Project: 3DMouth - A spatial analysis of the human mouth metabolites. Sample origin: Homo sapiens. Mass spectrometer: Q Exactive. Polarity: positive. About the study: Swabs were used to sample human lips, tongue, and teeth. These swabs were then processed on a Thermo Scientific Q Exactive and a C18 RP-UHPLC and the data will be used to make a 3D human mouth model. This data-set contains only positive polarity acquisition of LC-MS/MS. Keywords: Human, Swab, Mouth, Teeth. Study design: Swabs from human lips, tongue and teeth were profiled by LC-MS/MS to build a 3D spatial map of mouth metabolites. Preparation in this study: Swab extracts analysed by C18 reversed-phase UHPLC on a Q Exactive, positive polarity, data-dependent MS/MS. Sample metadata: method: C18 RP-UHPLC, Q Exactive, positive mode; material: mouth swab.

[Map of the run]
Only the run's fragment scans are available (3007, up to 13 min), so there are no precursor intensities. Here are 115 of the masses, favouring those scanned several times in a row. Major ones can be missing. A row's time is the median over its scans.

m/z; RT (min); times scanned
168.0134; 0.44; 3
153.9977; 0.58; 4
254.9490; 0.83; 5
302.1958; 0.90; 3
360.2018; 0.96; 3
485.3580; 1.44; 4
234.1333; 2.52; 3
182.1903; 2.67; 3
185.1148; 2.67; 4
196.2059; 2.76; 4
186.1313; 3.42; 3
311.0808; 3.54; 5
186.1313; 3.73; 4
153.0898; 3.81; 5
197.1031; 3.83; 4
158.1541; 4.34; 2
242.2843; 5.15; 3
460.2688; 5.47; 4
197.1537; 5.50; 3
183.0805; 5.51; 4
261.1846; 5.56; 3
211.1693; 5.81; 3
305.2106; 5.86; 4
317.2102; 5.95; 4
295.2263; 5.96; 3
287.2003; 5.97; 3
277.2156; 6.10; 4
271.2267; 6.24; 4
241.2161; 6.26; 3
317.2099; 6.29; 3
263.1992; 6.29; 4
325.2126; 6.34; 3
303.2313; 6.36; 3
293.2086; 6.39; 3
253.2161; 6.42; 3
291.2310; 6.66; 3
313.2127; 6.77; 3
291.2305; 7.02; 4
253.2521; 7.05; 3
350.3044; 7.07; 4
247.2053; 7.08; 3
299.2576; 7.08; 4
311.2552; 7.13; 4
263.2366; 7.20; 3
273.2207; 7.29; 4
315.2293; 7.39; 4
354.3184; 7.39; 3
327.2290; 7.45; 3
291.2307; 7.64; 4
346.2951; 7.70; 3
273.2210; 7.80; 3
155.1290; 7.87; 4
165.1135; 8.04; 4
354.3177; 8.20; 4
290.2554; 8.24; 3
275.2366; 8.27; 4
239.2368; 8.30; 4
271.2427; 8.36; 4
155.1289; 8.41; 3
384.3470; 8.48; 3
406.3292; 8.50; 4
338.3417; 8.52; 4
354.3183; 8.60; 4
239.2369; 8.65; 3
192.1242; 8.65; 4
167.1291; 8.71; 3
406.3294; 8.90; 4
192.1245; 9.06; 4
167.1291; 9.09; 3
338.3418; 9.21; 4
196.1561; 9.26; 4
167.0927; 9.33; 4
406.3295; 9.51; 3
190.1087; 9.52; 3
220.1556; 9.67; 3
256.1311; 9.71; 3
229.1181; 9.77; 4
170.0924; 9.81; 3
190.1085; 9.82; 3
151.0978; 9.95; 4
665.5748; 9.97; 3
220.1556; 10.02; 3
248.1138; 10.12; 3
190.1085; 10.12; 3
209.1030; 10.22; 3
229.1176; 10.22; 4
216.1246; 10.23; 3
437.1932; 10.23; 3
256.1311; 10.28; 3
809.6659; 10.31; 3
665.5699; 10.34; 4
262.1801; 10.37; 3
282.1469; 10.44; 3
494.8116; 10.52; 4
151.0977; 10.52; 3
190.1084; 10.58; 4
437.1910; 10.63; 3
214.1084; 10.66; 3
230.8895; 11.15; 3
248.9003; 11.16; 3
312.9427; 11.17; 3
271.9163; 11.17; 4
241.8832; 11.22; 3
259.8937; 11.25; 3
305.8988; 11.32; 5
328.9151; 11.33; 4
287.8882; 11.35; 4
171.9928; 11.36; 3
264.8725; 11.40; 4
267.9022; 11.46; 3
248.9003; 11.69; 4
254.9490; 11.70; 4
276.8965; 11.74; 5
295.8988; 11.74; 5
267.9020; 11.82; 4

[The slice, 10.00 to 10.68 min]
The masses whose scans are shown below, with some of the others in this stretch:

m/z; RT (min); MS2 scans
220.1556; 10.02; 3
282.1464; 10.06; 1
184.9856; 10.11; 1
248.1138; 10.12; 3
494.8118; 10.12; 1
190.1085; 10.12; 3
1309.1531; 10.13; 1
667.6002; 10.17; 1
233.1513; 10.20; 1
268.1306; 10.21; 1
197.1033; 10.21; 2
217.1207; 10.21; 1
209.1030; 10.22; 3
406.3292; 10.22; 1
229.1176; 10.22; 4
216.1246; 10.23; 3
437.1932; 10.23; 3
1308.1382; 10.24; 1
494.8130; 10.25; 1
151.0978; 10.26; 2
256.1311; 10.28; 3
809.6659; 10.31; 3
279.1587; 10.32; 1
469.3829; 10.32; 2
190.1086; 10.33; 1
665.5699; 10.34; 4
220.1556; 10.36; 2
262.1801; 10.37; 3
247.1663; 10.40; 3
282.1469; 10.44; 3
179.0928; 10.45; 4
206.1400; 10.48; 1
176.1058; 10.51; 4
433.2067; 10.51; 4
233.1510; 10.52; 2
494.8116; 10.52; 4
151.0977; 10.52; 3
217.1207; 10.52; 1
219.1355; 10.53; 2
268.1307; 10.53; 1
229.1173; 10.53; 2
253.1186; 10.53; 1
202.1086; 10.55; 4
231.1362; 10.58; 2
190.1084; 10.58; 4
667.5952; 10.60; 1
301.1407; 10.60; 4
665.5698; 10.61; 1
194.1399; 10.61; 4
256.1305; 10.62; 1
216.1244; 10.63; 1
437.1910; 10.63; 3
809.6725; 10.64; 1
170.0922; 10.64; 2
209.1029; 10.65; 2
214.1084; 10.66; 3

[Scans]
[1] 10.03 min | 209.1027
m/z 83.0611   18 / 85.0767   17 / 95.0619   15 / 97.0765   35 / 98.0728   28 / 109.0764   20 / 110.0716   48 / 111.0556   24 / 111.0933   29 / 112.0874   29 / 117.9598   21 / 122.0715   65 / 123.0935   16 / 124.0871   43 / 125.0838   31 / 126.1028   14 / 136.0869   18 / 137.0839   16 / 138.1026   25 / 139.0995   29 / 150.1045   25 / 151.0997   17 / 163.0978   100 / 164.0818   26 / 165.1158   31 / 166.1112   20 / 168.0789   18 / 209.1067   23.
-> Tentative composition C9H13N4O2+.
Fragment ions:
164.0818: C8H10N3O+ (CH3NO lost)
163.0978: C8H11N4+ (CH2O2 lost)
138.1026: C7H12N3+ (C2HNO2 lost)
137.0839: C8H11NO+•
136.0869: C7H10N3+ (C2H3NO2 lost)
126.1028: C6H12N3+ (C3HNO2 lost)
124.0871: C6H10N3+ (C3H3NO2 lost)
122.0715: C6H8N3+ (C3H5NO2 lost)
112.0874: C5H10N3+ (C4H3NO2 lost)
111.0556: C5H7N2O+ (C4H6N2O lost)
110.0716: C5H8N3+ (C4H5NO2 lost)
109.0764: C6H9N2+
97.0765: C5H9N2+
85.0767: C4H9N2+
83.0611: C4H7N2+

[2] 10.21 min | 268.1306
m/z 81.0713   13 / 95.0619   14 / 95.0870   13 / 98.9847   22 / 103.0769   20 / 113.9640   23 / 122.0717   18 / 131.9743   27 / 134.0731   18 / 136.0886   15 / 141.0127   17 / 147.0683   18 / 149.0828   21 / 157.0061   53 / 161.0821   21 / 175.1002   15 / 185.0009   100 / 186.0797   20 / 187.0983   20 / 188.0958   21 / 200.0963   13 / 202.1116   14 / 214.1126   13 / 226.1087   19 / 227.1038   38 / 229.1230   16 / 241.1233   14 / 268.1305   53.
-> Probably not a sample metabolite as such: calcium adduct ion, CaC9H23N3O2Na+.

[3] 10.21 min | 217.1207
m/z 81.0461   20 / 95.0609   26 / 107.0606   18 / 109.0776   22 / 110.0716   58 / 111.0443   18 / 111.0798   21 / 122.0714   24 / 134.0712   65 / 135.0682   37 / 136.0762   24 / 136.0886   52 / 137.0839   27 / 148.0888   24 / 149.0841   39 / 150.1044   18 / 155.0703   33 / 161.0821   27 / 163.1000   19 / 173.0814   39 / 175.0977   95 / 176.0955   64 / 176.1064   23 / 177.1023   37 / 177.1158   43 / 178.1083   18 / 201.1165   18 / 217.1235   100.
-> Fragments with one fitting formula: 134.0712 C7H8N3+, 122.0714 C6H8N3+, 110.0716 C5H8N3+, 95.0609 C5H7N2+.

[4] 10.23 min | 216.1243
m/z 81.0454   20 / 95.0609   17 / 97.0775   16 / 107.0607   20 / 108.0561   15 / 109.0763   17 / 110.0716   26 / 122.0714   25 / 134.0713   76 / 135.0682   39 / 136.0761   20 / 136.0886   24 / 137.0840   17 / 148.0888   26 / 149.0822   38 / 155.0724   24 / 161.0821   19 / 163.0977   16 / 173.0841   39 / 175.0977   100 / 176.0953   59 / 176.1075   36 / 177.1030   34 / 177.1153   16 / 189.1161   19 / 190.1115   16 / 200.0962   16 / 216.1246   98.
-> Tentative composition C11H14N5+. This ion alone may not settle the call.
Fragment ions:
216.1246: precursor
175.0977: C9H11N4+ (C2H3N lost)
163.0977: C8H11N4+ (C3H3N lost)
161.0821: C8H9N4+ (C3H5N lost)
149.0822: C7H9N4+ (C4H5N lost)
134.0713: C7H8N3+ (C4H6N2 lost)
122.0714: C6H8N3+ (C5H6N2 lost)
110.0716: C5H8N3+
109.0763: C6H9N2+
108.0561: C5H6N3+
107.0607: C6H7N2+
95.0609: C5H7N2+
81.0454: C4H5N2+

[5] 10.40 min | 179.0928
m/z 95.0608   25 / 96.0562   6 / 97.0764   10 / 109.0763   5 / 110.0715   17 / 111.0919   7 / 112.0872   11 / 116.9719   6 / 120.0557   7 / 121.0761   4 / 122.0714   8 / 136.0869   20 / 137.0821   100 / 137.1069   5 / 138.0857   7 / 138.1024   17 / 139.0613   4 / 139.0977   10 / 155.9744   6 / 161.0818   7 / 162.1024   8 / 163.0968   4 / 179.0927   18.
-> C8H11N4O+; most likely C8H10N4O as [M+H]+. No structure assigned.
Fragment ions:
179.0927: precursor
161.0818: C8H9N4+ (H2O lost)
139.0613: C5H7N4O+ (C3H4 lost)
137.0821: C6H9N4+ (C2H2O lost)
136.0869: C7H10N3+ (HNCO lost)
122.0714: C6H8N3+ (C2H3NO lost)
121.0761: C7H9N2+ (CH2N2O lost)
120.0557: C6H6N3+ (C2H5NO lost)
112.0872: C5H10N3+ (C3HNO lost)
111.0919: C6H11N2+ (C2N2O lost)
110.0715: C5H8N3+ (C3H3NO lost)
109.0763: C6H9N2+ (C2H2N2O lost)
97.0764: C5H9N2+ (C3H2N2O lost)
96.0562: C4H6N3+ (C4H5NO lost)
95.0608: C5H7N2+ (C3H4N2O lost)

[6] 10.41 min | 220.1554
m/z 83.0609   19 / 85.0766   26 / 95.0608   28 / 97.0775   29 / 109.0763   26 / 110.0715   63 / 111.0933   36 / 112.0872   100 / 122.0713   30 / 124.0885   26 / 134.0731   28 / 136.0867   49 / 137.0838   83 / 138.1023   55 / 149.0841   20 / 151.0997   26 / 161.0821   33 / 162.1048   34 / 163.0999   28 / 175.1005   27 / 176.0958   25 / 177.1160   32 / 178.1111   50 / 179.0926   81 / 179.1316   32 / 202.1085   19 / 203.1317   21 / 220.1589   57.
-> Losses from the precursor: C3H9N to 161.0821. Fragments with one fitting formula: 138.1023 C7H12N3+, 136.0867 C7H10N3+, 122.0713 C6H8N3+, 112.0872 C5H10N3+, 110.0715 C5H8N3+, 109.0763 C6H9N2+, 95.0608 C5H7N2+, 85.0766 C4H9N2+, 83.0609 C4H7N2+.

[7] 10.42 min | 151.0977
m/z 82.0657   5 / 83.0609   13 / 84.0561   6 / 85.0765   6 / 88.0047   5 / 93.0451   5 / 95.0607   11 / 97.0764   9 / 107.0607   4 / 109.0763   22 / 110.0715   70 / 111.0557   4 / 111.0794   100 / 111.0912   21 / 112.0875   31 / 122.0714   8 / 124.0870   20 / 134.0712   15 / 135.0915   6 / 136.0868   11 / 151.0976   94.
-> Composition C7H11N4+; not identified further.
Fragment ions:
151.0976: precursor
134.0712: C7H8N3+ (NH3 lost)
124.0870: C6H10N3+ (HCN lost)
122.0714: C6H8N3+ (CH3N lost)
112.0875: C5H10N3+ (C2HN lost)
111.0912: C6H11N2+ (CN2 lost)
110.0715: C5H8N3+ (C2H3N lost)
109.0763: C6H9N2+ (CH2N2 lost)
107.0607: C6H7N2+ (CH4N2 lost)
97.0764: C5H9N2+ (C2H2N2 lost)
95.0607: C5H7N2+ (C2H4N2 lost)
93.0451: C5H5N2+ (C2H6N2 lost)
85.0765: C4H9N2+ (C3H2N2 lost)
84.0561: C3H6N3+ (C4H5N lost)
83.0609: C4H7N2+ (C3H4N2 lost)
82.0657: C5H8N+ (C2H3N3 lost)

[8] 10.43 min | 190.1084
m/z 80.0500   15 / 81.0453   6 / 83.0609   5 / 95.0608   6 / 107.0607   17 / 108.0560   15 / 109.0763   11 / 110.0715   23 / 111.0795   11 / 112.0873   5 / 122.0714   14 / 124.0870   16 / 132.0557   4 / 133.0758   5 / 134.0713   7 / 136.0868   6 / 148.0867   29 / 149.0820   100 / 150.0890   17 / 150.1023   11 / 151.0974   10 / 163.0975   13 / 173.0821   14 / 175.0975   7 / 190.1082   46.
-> Composition C9H12N5+; not identified further.
Fragment ions:
190.1082: precursor
173.0821: C9H9N4+ (NH3 lost)
163.0975: C8H11N4+ (HCN lost)
151.0974: C7H11N4+ (C2HN lost)
150.1023: C8H12N3+ (CN2 lost)
149.0820: C7H9N4+ (C2H3N lost)
148.0867: C8H10N3+ (CH2N2 lost)
136.0868: C7H10N3+ (C2H2N2 lost)
134.0713: C7H8N3+ (C2H4N2 lost)
133.0758: C8H9N2+ (CH3N3 lost)
132.0557: C7H6N3+ (C2H6N2 lost)
124.0870: C6H10N3+ (C3H2N2 lost)
122.0714: C6H8N3+ (C3H4N2 lost)
112.0873: C5H10N3+ (C4H2N2 lost)
110.0715: C5H8N3+ (C4H4N2 lost)
109.0763: C6H9N2+ (C3H3N3 lost)
108.0560: C5H6N3+ (C4H6N2 lost)
107.0607: C6H7N2+ (C3H5N3 lost)
95.0608: C5H7N2+ (C4H5N3 lost)
83.0609: C4H7N2+
81.0453: C4H5N2+
80.0500: C5H6N+

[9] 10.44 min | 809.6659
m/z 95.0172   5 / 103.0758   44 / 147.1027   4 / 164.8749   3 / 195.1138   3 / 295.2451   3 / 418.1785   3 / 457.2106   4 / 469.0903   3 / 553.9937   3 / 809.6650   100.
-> Fragments with one fitting formula: 147.1027 C7H15O3+, 103.0758 C5H11O2+.

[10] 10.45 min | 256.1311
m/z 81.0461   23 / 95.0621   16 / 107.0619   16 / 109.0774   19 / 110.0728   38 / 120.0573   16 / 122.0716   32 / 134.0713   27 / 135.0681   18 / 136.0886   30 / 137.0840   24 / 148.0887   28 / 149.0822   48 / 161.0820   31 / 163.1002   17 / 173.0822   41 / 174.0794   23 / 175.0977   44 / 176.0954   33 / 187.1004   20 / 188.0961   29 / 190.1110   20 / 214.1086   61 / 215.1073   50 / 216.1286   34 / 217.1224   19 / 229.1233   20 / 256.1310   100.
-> Losses from the precursor: C6H10O4 to 110.0728. Fragments with one fitting formula: 134.0713 C7H8N3+, 122.0716 C6H8N3+.

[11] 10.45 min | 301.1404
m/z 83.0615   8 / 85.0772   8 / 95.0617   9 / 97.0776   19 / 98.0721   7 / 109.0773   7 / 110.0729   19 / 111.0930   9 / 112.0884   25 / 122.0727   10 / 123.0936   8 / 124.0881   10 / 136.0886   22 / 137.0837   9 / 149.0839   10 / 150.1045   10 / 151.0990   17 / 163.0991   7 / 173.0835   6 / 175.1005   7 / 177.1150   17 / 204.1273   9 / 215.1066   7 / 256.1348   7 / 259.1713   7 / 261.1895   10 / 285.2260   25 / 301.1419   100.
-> Fragments with one fitting formula: 109.0773 C6H9N2+, 83.0615 C4H7N2+.

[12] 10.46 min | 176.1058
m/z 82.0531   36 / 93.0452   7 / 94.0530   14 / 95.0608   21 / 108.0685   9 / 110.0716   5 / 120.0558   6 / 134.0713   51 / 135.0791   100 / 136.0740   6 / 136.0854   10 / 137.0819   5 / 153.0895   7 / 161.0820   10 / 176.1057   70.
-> Fragments with one fitting formula: 134.0713 C7H8N3+, 120.0558 C6H6N3+.

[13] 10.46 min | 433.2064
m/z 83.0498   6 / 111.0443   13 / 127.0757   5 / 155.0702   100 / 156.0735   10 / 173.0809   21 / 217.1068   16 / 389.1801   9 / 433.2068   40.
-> [M+H]+ of C20H32O10; best candidate, uncertain: 1,4,7,14,17,20-hexaoxacyclohexacosane-8,13,21,26-tetrone, O=C1CCCCC(=O)OCCOCCOC(=O)CCCCC(=O)OCCOCCO1. Likely class: Carboxylic acids and derivatives.
Fragment ions:
433.2068: precursor
389.1801: C18H29O9+ (C2H4O lost)
217.1068: C10H17O5+
173.0809: C8H13O4+
155.0702: C8H11O3+
127.0757: C7H11O2+
111.0443: C6H7O2+
83.0498: C5H7O+
Ranked candidates for C20H32O10 [M+H]+:
1,4,7,14,17,20-hexaoxacyclohexacosane-8,13,21,26-tetrone, O=C1CCCCC(=O)OCCOCCOC(=O)CCCCC(=O)OCCOCCO1, p=0.67
none of these, p=0.33

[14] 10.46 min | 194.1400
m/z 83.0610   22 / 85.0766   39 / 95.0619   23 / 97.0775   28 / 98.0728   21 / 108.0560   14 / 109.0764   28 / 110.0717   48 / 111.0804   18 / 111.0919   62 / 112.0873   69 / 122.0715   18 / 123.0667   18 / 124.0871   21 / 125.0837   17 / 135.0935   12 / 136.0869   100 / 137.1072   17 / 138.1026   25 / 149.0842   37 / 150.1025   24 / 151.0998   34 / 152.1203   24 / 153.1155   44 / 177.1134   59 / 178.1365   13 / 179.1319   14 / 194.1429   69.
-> Losses from the precursor: NH3 to 177.1134. Formula candidates: C9H16N5+ 0.79. The first would be C9H15N5 as [M+H]+. If C9H16N5+: assigned ions: 150.1025 C8H12N3+, 138.1026 C7H12N3+, 137.1072 C8H13N2+, 136.0869 C7H10N3+, 124.0871 C6H10N3+, 123.0667 C5H7N4+, 122.0715 C6H8N3+, 112.0873 C5H10N3+, 111.0919 C6H11N2+, 110.0717 C5H8N3+, 109.0764 C6H9N2+, 108.0560 C5H6N3+, 85.0766 C4H9N2+, 83.0610 C4H7N2+.

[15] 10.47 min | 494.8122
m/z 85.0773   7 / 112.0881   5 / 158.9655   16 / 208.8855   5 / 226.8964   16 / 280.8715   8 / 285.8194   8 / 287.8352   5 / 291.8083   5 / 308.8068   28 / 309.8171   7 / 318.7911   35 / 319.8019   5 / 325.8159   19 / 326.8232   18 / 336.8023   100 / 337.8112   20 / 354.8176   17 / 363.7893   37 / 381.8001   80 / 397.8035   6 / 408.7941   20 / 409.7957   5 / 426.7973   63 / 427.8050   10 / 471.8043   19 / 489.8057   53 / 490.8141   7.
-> Reads as inorganic or metal-containing ion.

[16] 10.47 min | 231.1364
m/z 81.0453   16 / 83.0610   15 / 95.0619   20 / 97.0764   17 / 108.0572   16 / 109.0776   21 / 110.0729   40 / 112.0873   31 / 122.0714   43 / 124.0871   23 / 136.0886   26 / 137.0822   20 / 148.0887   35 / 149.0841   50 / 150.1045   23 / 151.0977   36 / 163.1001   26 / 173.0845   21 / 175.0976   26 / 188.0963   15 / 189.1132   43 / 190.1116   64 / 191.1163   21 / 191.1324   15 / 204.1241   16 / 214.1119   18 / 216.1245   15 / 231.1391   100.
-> Losses from the precursor: NH3 to 214.1119. Fragments with one fitting formula: 124.0871 C6H10N3+, 122.0714 C6H8N3+, 112.0873 C5H10N3+, 97.0764 C5H9N2+, 83.0610 C4H7N2+, 81.0453 C4H5N2+.

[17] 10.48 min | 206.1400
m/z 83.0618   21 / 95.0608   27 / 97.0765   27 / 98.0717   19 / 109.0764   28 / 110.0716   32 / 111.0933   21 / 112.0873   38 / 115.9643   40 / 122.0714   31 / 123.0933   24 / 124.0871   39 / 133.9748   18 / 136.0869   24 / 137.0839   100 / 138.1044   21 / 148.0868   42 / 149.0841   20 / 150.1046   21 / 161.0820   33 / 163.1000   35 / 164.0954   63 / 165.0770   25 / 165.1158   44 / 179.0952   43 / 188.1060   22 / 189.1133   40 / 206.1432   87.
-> Losses from the precursor: NH3 to 189.1133, C2H7N to 161.0820. Fragments with one fitting formula: 148.0868 C8H10N3+, 136.0869 C7H10N3+, 124.0871 C6H10N3+, 122.0714 C6H8N3+, 112.0873 C5H10N3+, 110.0716 C5H8N3+, 109.0764 C6H9N2+, 97.0765 C5H9N2+, 95.0608 C5H7N2+.

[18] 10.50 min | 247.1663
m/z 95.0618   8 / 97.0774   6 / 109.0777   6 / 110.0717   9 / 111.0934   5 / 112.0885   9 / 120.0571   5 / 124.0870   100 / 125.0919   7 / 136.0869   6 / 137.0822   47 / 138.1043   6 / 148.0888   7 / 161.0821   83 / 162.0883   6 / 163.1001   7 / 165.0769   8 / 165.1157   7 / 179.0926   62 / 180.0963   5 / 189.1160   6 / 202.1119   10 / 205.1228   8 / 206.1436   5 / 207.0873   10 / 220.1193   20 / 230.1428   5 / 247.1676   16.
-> Tentative composition C12H19N6+. The call may need more than this one scan.
Fragment ions:
247.1676: precursor
161.0821: C8H9N4+ (C4H10N2 lost)
137.0822: C6H9N4+
136.0869: C7H10N3+
124.0870: C6H10N3+
110.0717: C5H8N3+

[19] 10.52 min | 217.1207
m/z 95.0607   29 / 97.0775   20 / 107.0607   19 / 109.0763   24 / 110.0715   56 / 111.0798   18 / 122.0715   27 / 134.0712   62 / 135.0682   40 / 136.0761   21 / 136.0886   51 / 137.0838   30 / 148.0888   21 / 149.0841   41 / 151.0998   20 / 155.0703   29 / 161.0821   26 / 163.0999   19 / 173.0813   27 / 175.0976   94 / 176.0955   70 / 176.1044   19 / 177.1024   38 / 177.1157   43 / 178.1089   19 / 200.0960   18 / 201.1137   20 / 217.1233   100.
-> Losses from the precursor: NH3 to 200.0960. Fragments with one fitting formula: 134.0712 C7H8N3+, 122.0715 C6H8N3+, 110.0715 C5H8N3+, 109.0763 C6H9N2+, 95.0607 C5H7N2+.

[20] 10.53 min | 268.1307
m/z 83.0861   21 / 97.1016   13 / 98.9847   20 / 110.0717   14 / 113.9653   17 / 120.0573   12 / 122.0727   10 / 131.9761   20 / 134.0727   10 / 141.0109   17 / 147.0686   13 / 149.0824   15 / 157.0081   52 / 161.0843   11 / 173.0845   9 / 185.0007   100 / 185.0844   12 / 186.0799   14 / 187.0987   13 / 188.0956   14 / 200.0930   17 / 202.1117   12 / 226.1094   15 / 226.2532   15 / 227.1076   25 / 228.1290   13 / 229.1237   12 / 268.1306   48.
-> Probably not a sample metabolite as such: calcium adduct ion, CaC9H23N3O2Na+.

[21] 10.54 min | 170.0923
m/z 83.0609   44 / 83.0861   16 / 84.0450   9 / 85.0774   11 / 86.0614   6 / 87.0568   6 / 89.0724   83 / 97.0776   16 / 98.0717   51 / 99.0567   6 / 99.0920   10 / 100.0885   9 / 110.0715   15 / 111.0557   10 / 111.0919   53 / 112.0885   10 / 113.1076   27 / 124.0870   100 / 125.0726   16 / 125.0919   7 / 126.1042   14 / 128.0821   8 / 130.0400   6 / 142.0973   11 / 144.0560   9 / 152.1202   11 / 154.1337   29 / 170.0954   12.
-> C7H12N3O2+; most likely C7H11N3O2 as [M+H]+. No structure assigned.
Fragment ions:
142.0973: C6H12N3O+ (CO lost)
128.0821: C5H10N3O+ (C2H2O lost)
124.0870: C6H10N3+ (CH2O2 lost)
111.0919: C6H11N2+ (CHNO2 lost)
111.0557: C5H7N2O+ (C2H5NO lost)
110.0715: C5H8N3+ (C2H4O2 lost)
99.0920: C5H11N2+ (C2HNO2 lost)
98.0717: C4H8N3+ (C3H4O2 lost)
84.0450: C4H6NO+ (C3H6N2O lost)
83.0861: C6H11+ (CHN3O2 lost)
83.0609: C4H7N2+ (C3H5NO2 lost)

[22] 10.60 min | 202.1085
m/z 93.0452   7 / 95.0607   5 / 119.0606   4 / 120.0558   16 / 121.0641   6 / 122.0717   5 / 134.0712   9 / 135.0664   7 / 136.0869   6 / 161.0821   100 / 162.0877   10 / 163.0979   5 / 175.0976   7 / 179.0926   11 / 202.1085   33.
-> Composition C10H12N5+; not identified further.
Fragment ions:
202.1085: precursor
175.0976: C9H11N4+ (HCN lost)
163.0979: C8H11N4+ (C2HN lost)
161.0821: C8H9N4+ (C2H3N lost)
136.0869: C7H10N3+ (C3H2N2 lost)
135.0664: C6H7N4+ (C4H5N lost)
134.0712: C7H8N3+ (C3H4N2 lost)
122.0717: C6H8N3+ (C4H4N2 lost)
120.0558: C6H6N3+ (C4H6N2 lost)
119.0606: C7H7N2+ (C3H5N3 lost)
95.0607: C5H7N2+
93.0452: C5H5N2+

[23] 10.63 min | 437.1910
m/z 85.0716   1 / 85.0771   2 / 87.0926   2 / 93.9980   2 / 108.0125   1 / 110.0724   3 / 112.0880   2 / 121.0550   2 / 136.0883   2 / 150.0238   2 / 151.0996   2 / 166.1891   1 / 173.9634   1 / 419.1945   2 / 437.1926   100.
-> Tentative composition C24H30NaO6+. A better scan would help confirm this.

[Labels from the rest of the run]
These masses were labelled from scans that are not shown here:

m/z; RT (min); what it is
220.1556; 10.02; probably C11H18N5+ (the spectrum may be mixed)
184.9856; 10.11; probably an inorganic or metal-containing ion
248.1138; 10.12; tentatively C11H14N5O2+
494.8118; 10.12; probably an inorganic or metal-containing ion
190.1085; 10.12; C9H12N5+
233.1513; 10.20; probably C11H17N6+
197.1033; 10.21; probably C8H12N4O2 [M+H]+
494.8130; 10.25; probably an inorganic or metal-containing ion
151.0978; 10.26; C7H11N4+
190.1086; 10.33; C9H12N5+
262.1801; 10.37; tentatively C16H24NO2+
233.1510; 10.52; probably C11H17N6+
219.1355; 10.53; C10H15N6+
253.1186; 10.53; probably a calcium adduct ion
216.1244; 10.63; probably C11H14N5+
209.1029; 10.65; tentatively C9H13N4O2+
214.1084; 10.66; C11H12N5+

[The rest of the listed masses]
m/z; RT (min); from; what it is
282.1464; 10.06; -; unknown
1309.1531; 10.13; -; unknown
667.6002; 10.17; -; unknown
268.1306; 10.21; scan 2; probably a calcium adduct ion
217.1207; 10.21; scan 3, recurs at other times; unknown (perhaps background, or a peak's tail)
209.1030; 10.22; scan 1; tentatively C9H13N4O2+
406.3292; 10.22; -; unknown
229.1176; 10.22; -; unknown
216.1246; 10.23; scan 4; tentatively C11H14N5+
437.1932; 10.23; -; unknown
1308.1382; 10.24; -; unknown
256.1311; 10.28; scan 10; unknown
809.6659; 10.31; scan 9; unknown
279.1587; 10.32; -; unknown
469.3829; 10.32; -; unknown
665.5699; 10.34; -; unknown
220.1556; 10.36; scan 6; unknown
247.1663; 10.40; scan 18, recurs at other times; tentatively C12H19N6+ (perhaps background, or a peak's tail)
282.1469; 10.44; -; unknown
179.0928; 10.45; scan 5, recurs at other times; probably C8H10N4O [M+H]+ (perhaps background, or a peak's tail)
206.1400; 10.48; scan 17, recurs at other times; unknown (perhaps background, or a peak's tail)
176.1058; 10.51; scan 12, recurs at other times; unknown (perhaps background, or a peak's tail)
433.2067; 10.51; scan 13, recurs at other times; tentatively 1,4,7,14,17,20-hexaoxacyclohexacosane-8,13,21,26-tetrone, C20H32O10 [M+H]+, usually a lab contaminant (perhaps background, or a peak's tail)
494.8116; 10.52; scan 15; probably an inorganic or metal-containing ion
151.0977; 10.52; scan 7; C7H11N4+
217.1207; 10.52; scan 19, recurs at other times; unknown (perhaps background, or a peak's tail)
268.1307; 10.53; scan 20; probably a calcium adduct ion
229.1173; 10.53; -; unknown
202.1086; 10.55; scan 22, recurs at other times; C10H12N5+ (perhaps background, or a peak's tail)
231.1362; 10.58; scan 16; unknown
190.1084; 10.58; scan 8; C9H12N5+
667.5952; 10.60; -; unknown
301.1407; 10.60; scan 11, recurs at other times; unknown (perhaps background, or a peak's tail)
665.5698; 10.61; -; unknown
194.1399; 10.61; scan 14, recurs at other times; unknown (perhaps background, or a peak's tail)
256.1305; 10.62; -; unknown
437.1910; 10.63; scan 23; tentatively C24H30NaO6+
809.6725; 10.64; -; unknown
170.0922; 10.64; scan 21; probably C7H11N3O2 [M+H]+